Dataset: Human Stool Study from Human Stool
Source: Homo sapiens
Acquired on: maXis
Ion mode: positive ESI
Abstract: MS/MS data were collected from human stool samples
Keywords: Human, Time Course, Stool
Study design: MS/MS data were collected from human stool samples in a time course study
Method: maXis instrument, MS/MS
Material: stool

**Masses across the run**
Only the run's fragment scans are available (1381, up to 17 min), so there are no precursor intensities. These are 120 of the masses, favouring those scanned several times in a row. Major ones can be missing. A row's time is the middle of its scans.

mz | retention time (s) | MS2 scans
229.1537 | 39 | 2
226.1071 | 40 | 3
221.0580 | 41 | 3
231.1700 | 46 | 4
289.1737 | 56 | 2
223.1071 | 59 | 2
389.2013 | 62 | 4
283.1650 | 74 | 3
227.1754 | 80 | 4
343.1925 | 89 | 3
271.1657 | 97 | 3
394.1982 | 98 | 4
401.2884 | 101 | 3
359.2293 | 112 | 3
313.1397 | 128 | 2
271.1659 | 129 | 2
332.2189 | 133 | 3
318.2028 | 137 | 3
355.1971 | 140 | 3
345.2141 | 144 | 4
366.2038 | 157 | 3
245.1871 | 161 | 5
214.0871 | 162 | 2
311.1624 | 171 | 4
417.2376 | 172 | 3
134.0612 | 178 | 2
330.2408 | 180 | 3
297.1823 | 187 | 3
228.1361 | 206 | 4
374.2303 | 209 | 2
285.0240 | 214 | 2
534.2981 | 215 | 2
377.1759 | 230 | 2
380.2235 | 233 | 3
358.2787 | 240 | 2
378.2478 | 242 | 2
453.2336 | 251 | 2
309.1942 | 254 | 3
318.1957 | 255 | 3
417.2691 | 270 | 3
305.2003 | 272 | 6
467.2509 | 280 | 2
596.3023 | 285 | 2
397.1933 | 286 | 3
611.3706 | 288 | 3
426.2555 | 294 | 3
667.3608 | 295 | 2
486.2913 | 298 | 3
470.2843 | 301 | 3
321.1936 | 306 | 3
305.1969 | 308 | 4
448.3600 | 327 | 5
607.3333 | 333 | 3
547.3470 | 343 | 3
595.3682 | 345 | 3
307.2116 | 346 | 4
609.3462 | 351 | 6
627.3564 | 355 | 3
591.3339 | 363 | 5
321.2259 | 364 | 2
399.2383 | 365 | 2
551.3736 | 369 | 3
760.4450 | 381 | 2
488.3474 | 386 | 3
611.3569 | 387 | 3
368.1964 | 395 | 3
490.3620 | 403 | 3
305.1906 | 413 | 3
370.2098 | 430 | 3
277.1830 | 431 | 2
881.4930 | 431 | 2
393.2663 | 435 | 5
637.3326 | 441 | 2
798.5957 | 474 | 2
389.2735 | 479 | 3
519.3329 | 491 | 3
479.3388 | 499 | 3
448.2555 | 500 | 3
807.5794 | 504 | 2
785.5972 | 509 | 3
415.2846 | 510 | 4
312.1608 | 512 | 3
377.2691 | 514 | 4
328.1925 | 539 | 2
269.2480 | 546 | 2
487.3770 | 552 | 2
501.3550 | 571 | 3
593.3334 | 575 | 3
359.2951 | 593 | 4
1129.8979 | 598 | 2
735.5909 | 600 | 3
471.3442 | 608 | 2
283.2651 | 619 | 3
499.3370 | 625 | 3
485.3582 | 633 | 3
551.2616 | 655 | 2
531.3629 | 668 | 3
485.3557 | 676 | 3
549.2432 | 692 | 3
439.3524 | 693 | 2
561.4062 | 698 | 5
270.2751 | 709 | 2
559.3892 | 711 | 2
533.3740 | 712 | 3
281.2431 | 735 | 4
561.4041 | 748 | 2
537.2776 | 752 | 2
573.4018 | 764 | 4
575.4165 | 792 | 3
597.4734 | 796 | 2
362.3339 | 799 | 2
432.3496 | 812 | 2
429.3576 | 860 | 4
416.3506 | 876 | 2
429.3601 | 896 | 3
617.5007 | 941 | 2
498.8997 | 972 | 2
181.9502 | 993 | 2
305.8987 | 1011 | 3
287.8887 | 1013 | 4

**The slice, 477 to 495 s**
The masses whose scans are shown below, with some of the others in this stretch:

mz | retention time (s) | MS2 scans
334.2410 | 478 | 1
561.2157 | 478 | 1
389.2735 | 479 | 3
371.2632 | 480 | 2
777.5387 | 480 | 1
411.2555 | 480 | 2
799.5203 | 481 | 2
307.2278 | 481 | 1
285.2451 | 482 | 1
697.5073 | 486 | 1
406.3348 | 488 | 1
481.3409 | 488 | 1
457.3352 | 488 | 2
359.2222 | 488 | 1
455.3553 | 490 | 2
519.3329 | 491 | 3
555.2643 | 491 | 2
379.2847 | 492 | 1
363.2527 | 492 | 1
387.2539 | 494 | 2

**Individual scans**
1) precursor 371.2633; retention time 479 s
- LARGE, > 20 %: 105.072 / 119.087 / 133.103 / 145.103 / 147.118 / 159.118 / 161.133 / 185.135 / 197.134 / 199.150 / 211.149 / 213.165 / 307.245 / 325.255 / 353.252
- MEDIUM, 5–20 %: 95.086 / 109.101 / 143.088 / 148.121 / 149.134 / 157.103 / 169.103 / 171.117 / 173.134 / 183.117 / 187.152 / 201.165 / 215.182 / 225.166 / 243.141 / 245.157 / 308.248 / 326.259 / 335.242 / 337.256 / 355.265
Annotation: The ion is C24H35O3+. (p = 1.00).
Peak formulas, by exact mass:
  353.252: C24H33O2+
  325.255: C23H33O+
  307.245: C23H31+
  245.157: C16H21O2+
  243.141: C16H19O2+
  225.166: C17H21+
  215.182: C16H23+
  213.165: C16H21+
  211.149: C16H19+
  201.165: C15H21+
  199.150: C15H19+
  197.134: C15H17+
  185.135: C14H17+
  183.117: C14H15+
  173.134: C13H17+
  171.117: C13H15+
  169.103: C13H13+
  161.133: C12H17+
  159.118: C12H15+
  157.103: C12H13+
  149.134: C11H17+
  147.118: C11H15+
  145.103: C11H13+
  143.088: C11H11+
  119.087: C9H11+
  109.101: C8H13+
  105.072: C8H9+
  95.086: C7H11+
Ranked candidates for C24H34O3 [M+H]+:
  CC(CCC(=O)O)C1CCC2C3C=CC4C=CCCC4(C)C3CC(=O)C12C (in silico) 10%
  3-Oxo-5beta-chola-8(14),11-dien-24-oic Acid, CC(CCC(=O)O)C1CCC2=C3CCC4CC(=O)CCC4(C)C3C=CC21C 4%
  other 86%

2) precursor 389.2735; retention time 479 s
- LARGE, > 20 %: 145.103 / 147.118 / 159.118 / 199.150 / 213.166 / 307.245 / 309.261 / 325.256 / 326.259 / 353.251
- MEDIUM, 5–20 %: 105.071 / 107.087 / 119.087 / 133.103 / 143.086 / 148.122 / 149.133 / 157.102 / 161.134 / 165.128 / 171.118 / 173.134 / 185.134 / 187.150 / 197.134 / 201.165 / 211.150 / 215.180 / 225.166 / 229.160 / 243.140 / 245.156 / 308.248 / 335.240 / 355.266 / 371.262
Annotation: [M+H]+ of C24H36O4; best candidate, uncertain: 3,12-Diketocholanic acid, CC(CCC(=O)O)C1CCC2C3CCC4CC(=O)CCC4(C)C3CC(=O)C12C. (p = 0.56). Likely class: Steroids and steroid derivatives. A better scan would help confirm this.
Peak formulas, by exact mass:
  371.262: C24H35O3+
  353.251: C24H33O2+
  335.240: C24H31O+
  325.256: C23H33O+
  309.261: C23H33+
  307.245: C23H31+
  245.156: C16H21O2+
  243.140: C16H19O2+
  229.160: C16H21O+
  225.166: C17H21+
  215.180: C16H23+
  213.166: C16H21+
  211.150: C16H19+
  201.165: C15H21+
  199.150: C15H19+
  197.134: C15H17+
  187.150: C14H19+
  185.134: C14H17+
  173.134: C13H17+
  171.118: C13H15+
  165.128: C11H17O+
  161.134: C12H17+
  159.118: C12H15+
  157.102: C12H13+
  149.133: C11H17+
  147.118: C11H15+
  145.103: C11H13+
  143.086: C11H11+
  133.103: C10H13+
  119.087: C9H11+
  107.087: C8H11+
  105.071: C8H9+
Ranked candidates for C24H36O4 [M+H]+:
  3,12-Diketocholanic acid, CC(CCC(=O)O)C1CCC2C3CCC4CC(=O)CCC4(C)C3CC(=O)C12C 56%
  7,12-Dioxo-5beta-cholan-24-oic acid, CC(CCC(=O)O)C1CCC2C3C(=O)CC4CCCCC4(C)C3CC(=O)C12C 3%
  other 41%

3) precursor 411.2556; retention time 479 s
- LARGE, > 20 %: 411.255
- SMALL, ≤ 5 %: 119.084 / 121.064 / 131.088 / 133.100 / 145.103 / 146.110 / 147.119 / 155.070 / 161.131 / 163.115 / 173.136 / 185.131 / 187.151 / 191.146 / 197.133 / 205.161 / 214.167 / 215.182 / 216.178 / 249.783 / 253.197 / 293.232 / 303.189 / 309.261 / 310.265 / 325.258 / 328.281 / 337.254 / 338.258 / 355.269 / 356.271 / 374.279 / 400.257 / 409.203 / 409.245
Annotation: Elutes with scan 2, and together they fit one molecule, C24H36O4, as [M+H]+ there and [M+Na]+ here. That would make the ion C24H36NaO4+.
Peak formulas, by exact mass:
  411.255: C24H36NaO4+ precursor
  309.261: C23H33+
  253.197: C19H25+
  215.182: C16H23+
  205.161: C14H21O+
  197.133: C15H17+
  191.146: C13H19O+
  147.119: C11H15+
  145.103: C11H13+

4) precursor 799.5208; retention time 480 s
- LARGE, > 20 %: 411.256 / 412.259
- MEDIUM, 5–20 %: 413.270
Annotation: Comes out with scan 2, and the two masses fit one molecule, C24H36O4, as [M+H]+ there and [2M+Na]+ here. So this ion is probably C48H72NaO8+.

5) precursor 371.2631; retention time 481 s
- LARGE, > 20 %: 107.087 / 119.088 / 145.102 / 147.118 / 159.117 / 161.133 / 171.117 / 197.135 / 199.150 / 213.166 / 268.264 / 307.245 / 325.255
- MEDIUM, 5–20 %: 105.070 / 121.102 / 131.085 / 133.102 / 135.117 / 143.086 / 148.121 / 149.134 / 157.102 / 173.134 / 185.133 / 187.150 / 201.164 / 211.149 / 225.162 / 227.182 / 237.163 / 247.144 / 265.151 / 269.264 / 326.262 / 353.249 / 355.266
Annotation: Comes out with scan 2, and together they fit one molecule, C24H36O4, as [M+H]+ there and [M+H-H2O]+ here. So this ion is probably C24H35O3+.
Peak formulas, by exact mass:
  353.249: C24H33O2+
  325.255: C23H33O+
  307.245: C23H31+
  237.163: C18H21+
  227.182: C17H23+
  225.162: C17H21+
  213.166: C16H21+
  211.149: C16H19+
  201.164: C15H21+
  199.150: C15H19+
  197.135: C15H17+
  187.150: C14H19+
  185.133: C14H17+
  173.134: C13H17+
  171.117: C13H15+
  161.133: C12H17+
  159.117: C12H15+
  157.102: C12H13+
  149.134: C11H17+
  147.118: C11H15+
  145.102: C11H13+
  143.086: C11H11+
  135.117: C10H15+
  133.102: C10H13+
  131.085: C10H11+
  121.102: C9H13+
  107.087: C8H11+
  105.070: C8H9+
Ranked candidates for C24H36O4 [M+H-H2O]+:
  3,12-Diketocholanic acid, CC(CCC(=O)O)C1CCC2C3CCC4CC(=O)CCC4(C)C3CC(=O)C12C 49%
  7,12-Dioxo-5beta-cholan-24-oic acid, CC(CCC(=O)O)C1CCC2C3C(=O)CC4CCCCC4(C)C3CC(=O)C12C 3%
  other 48%

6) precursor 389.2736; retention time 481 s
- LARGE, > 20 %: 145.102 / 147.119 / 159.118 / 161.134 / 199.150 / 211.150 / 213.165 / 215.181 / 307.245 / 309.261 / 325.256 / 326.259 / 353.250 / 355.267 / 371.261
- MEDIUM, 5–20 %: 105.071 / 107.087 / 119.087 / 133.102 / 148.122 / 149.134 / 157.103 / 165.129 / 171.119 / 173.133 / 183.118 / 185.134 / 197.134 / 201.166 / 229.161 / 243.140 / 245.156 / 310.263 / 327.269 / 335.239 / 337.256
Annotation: [M+H]+ of C24H36O4; best candidate, uncertain: 3,12-Diketocholanic acid, CC(CCC(=O)O)C1CCC2C3CCC4CC(=O)CCC4(C)C3CC(=O)C12C. A better scan would help confirm this. (p = 0.56).
Peak formulas, by exact mass:
  371.261: C24H35O3+
  353.250: C24H33O2+
  335.239: C24H31O+
  327.269: C23H35O+
  325.256: C23H33O+
  309.261: C23H33+
  307.245: C23H31+
  245.156: C16H21O2+
  243.140: C16H19O2+
  229.161: C16H21O+
  215.181: C16H23+
  213.165: C16H21+
  211.150: C16H19+
  201.166: C15H21+
  199.150: C15H19+
  197.134: C15H17+
  185.134: C14H17+
  183.118: C14H15+
  173.133: C13H17+
  171.119: C13H15+
  165.129: C11H17O+
  161.134: C12H17+
  159.118: C12H15+
  157.103: C12H13+
  149.134: C11H17+
  147.119: C11H15+
  145.102: C11H13+
  133.102: C10H13+
  119.087: C9H11+
  107.087: C8H11+
  105.071: C8H9+
Ranked candidates for C24H36O4 [M+H]+:
  3,12-Diketocholanic acid, CC(CCC(=O)O)C1CCC2C3CCC4CC(=O)CCC4(C)C3CC(=O)C12C 56%
  7,12-Dioxo-5beta-cholan-24-oic acid, CC(CCC(=O)O)C1CCC2C3C(=O)CC4CCCCC4(C)C3CC(=O)C12C 3%
  other 41%

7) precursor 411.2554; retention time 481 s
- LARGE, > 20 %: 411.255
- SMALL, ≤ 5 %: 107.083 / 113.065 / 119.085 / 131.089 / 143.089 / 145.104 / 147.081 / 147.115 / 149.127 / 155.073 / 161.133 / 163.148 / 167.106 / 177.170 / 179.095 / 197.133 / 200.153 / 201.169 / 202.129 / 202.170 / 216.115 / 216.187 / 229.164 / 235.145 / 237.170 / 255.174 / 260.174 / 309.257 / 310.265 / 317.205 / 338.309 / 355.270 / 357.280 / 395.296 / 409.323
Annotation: Appears at about the same time as scan 2, and the two masses fit one molecule, C24H36O4, as [M+H]+ there and [M+Na]+ here. The ion is then C24H36NaO4+.

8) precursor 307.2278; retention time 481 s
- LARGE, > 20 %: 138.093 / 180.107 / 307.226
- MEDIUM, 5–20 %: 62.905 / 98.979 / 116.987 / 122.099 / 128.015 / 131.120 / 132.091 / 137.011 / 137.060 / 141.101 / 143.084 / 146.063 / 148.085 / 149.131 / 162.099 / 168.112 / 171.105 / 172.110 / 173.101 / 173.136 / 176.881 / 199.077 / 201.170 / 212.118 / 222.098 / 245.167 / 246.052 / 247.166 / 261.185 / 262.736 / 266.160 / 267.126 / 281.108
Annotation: Ion formula probably C17H32NaO3+. Another ion of the same compound would help confirm this. Some main peaks are unassigned, so the spectrum may be mixed.

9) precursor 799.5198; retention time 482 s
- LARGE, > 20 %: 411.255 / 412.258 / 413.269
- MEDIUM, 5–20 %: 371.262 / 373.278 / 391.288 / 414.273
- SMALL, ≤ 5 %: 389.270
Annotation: Elutes with scan 2, and together they fit one molecule, C24H36O4, as [M+H]+ there and [2M+Na]+ here. The ion is then C48H72NaO8+.
Peak formulas, by exact mass:
  373.278: C24H37O3+
  371.262: C24H35O3+

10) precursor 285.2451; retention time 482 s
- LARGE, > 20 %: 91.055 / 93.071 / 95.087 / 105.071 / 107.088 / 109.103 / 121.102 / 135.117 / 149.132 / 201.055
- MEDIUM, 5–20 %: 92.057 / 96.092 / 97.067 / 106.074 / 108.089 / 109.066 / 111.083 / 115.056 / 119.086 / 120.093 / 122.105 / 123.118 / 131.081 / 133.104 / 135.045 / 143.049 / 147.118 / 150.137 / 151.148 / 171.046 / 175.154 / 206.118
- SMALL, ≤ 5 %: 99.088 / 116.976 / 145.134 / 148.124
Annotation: Ion formula probably C17H33O3+. A better scan would help confirm this. (p = 0.88).
Peak formulas, by exact mass:
  151.148: C11H19+
  149.132: C11H17+
  147.118: C11H15+
  135.117: C10H15+
  123.118: C9H15+
  121.102: C9H13+
  119.086: C9H11+
  109.103: C8H13+
  109.066: C7H9O+
  107.088: C8H11+
  105.071: C8H9+
  97.067: C6H9O+
  95.087: C7H11+
  93.071: C7H9+
  91.055: C7H7+

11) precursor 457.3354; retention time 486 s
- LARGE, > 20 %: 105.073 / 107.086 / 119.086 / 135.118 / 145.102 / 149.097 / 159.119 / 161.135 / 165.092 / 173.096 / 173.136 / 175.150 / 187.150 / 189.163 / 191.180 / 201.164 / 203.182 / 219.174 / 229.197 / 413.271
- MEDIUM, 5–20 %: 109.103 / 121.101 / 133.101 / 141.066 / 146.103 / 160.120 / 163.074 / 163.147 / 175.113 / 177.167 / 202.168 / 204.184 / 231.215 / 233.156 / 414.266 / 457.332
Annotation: Ion formula probably C29H45O4+. A better scan would help confirm this. (p = 0.73).
Peak formulas, by exact mass:
  413.271: C26H37O4+
  233.156: C15H21O2+
  229.197: C17H25+
  219.174: C15H23O+
  203.182: C15H23+
  201.164: C15H21+
  191.180: C14H23+
  189.163: C14H21+
  187.150: C14H19+
  175.150: C13H19+
  175.113: C12H15O+
  173.096: C12H13O+
  165.092: C10H13O2+
  163.147: C12H19+
  163.074: C10H11O2+
  161.135: C12H17+
  159.119: C12H15+
  149.097: C10H13O+
  145.102: C11H13+
  135.118: C10H15+
  133.101: C10H13+
  121.101: C9H13+
  119.086: C9H11+
  109.103: C8H13+
  107.086: C8H11+
Ranked candidates for C29H44O4 [M+H]+:
  CC(=CCCC(C)=CCCC1(C)CCc2c(C)c(O)c(C)c(C)c2O1)CCC=C(CO)CO 12%
  CC(=O)OC1CCC23CC24CCC2(C)C5C(C)CCC(=O)OC5CC2(C)C4CCC3C1(C)C 3%
  other 85%

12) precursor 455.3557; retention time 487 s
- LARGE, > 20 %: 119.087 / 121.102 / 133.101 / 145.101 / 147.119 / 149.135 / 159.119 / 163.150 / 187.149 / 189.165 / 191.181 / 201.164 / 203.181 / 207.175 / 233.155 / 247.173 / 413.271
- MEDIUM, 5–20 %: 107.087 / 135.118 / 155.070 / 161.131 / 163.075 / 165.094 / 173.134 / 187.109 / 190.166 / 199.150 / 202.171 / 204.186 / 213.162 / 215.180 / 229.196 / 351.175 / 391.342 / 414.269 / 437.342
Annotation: Ion formula probably C30H47O3+. (p = 0.89).
Peak formulas, by exact mass:
  437.342: C30H45O2+
  233.155: C15H21O2+
  229.196: C17H25+
  215.180: C16H23+
  213.162: C16H21+
  207.175: C14H23O+
  203.181: C15H23+
  201.164: C15H21+
  199.150: C15H19+
  191.181: C14H23+
  189.165: C14H21+
  187.149: C14H19+
  173.134: C13H17+
  163.150: C12H19+
  163.075: C10H11O2+
  161.131: C12H17+
  155.070: C8H11O3+
  149.135: C11H17+
  145.101: C11H13+
  135.118: C10H15+
  133.101: C10H13+
  121.102: C9H13+
  119.087: C9H11+
  107.087: C8H11+

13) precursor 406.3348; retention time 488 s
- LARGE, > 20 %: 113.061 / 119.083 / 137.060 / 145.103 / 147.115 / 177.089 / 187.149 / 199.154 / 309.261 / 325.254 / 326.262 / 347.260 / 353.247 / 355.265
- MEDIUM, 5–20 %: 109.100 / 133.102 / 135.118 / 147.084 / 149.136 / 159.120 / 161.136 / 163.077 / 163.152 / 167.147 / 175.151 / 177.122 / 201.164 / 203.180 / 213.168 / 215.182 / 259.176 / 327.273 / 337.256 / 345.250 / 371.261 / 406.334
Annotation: Ion formula probably C25H44NO3+. A better scan would help confirm this. (p = 0.80).
Peak formulas, by exact mass:
  406.334: C25H44NO3+ precursor
  347.260: C22H35O3+
  325.254: C23H33O+
  309.261: C23H33+
  215.182: C16H23+
  203.180: C15H23+
  201.164: C15H21+
  187.149: C14H19+
  163.077: C10H11O2+
  147.115: C11H15+
  145.103: C11H13+
  137.060: C8H9O2+
  135.118: C10H15+
  133.102: C10H13+
  113.061: C6H9O2+
  109.100: C8H13+

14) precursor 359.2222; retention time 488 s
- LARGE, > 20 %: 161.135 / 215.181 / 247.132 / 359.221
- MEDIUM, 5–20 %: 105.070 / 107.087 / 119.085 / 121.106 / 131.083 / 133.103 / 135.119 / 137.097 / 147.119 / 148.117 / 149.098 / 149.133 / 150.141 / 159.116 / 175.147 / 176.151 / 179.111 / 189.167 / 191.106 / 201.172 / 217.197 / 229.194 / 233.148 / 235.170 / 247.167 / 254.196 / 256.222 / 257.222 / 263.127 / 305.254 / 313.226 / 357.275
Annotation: Ion formula probably C22H31O4+. (p = 0.84).
Peak formulas, by exact mass:
  359.221: C22H31O4+ precursor
  263.127: C15H19O4+
  247.167: C16H23O2+
  247.132: C15H19O3+
  235.170: C15H23O2+
  229.194: C17H25+
  217.197: C16H25+
  215.181: C16H23+
  191.106: C12H15O2+
  175.147: C13H19+
  159.116: C12H15+
  149.133: C11H17+
  149.098: C10H13O+
  147.119: C11H15+
  137.097: C9H13O+
  135.119: C10H15+
  133.103: C10H13+
  119.085: C9H11+
  107.087: C8H11+
  105.070: C8H9+

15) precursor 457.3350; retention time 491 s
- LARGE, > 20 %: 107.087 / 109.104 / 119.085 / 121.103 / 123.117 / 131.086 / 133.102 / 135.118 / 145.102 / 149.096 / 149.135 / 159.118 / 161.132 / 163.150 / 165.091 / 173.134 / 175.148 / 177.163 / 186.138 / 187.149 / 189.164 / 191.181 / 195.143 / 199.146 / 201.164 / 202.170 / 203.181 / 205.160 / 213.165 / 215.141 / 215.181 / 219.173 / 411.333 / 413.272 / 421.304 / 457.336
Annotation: C29H45O4+; most likely C29H44O4 as [M+H]+. No structure assigned. A better scan would help confirm this. (p = 0.72).
Peak formulas, by exact mass:
  457.336: C29H45O4+ precursor
  413.272: C26H37O4+
  219.173: C15H23O+
  215.181: C16H23+
  215.141: C15H19O+
  213.165: C16H21+
  205.160: C14H21O+
  203.181: C15H23+
  201.164: C15H21+
  191.181: C14H23+
  189.164: C14H21+
  187.149: C14H19+
  177.163: C13H21+
  175.148: C13H19+
  173.134: C13H17+
  165.091: C10H13O2+
  163.150: C12H19+
  161.132: C12H17+
  159.118: C12H15+
  149.135: C11H17+
  149.096: C10H13O+
  145.102: C11H13+
  135.118: C10H15+
  133.102: C10H13+
  131.086: C10H11+
  123.117: C9H15+
  121.103: C9H13+
  119.085: C9H11+
  107.087: C8H11+
Ranked candidates for C29H44O4 [M+H]+:
  30-Norhederagenin, C=C1CCC2(C(=O)O)CCC3(C)C(=CCC4C5(C)CCC(O)C(C)(CO)C5CCC43C)C2C1 15%
  CC1CCCC2(C(=O)O)CCC3(C)C(=CCC4C5(C)CC(O)C(=O)C(C)(C)C5CCC43C)C12 3%
  other 82%

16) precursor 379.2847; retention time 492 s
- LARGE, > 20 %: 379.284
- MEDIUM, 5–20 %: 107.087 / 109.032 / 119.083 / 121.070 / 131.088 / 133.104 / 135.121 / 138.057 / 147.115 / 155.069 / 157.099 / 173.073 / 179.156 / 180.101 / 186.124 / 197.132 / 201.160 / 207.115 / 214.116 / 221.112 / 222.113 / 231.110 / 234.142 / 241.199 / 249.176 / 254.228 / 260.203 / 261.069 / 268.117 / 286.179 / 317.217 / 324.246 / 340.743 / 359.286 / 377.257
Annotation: Ion formula probably C23H39O4+.

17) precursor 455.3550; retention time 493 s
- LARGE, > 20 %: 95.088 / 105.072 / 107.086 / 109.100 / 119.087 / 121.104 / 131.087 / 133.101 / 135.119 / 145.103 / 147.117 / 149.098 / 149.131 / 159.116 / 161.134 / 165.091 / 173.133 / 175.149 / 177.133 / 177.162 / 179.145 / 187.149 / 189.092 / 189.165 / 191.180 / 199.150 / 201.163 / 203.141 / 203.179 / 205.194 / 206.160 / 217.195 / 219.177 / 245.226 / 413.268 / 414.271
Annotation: Ion formula probably C30H47O3+. (p = 0.80).
Peak formulas, by exact mass:
  245.226: C18H29+
  219.177: C15H23O+
  217.195: C16H25+
  205.194: C15H25+
  203.179: C15H23+
  201.163: C15H21+
  199.150: C15H19+
  191.180: C14H23+
  189.165: C14H21+
  189.092: C12H13O2+
  187.149: C14H19+
  179.145: C12H19O+
  175.149: C13H19+
  173.133: C13H17+
  165.091: C10H13O2+
  161.134: C12H17+
  159.116: C12H15+
  149.131: C11H17+
  149.098: C10H13O+
  147.117: C11H15+
  145.103: C11H13+
  133.101: C10H13+
  131.087: C10H11+
  119.087: C9H11+
  109.100: C8H13+
  107.086: C8H11+
  105.072: C8H9+

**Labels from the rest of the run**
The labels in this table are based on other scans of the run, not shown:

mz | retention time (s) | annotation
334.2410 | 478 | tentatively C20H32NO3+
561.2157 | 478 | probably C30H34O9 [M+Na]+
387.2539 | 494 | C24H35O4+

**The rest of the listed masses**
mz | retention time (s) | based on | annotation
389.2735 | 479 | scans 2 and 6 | tentatively 3,12-Diketocholanic acid, C24H36O4 [M+H]+
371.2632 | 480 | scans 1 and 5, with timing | probably [M+H-H2O]+ of the molecule that gives 389.2735 (tentatively 3,12-Diketocholanic acid)
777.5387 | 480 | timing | probably [2M+H]+ of the molecule that gives 389.2735 (tentatively 3,12-Diketocholanic acid)
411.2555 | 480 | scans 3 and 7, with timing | probably [M+Na]+ of the molecule that gives 389.2735 (tentatively 3,12-Diketocholanic acid)
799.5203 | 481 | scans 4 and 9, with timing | probably [2M+Na]+ of the molecule that gives 389.2735 (tentatively 3,12-Diketocholanic acid)
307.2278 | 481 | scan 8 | tentatively C17H32NaO3+ (the spectrum may be mixed)
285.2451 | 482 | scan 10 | tentatively C17H33O3+
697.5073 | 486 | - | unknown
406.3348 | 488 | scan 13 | tentatively C25H44NO3+
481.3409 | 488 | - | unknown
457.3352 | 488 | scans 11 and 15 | probably C29H44O4 [M+H]+
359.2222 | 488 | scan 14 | tentatively C22H31O4+
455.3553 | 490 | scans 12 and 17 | tentatively C30H47O3+
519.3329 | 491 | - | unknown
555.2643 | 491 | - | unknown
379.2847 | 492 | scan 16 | tentatively C23H39O4+
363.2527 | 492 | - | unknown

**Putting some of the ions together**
- At 479 s, 5 masses probably come from one molecule, tentatively 3,12-Diketocholanic acid (C24H36O4): 389.2735 [M+H]+, 411.2555 [M+Na]+, 371.2632 [M+H-H2O]+, 777.5387 [2M+H]+ and 799.5203 [2M+Na]+.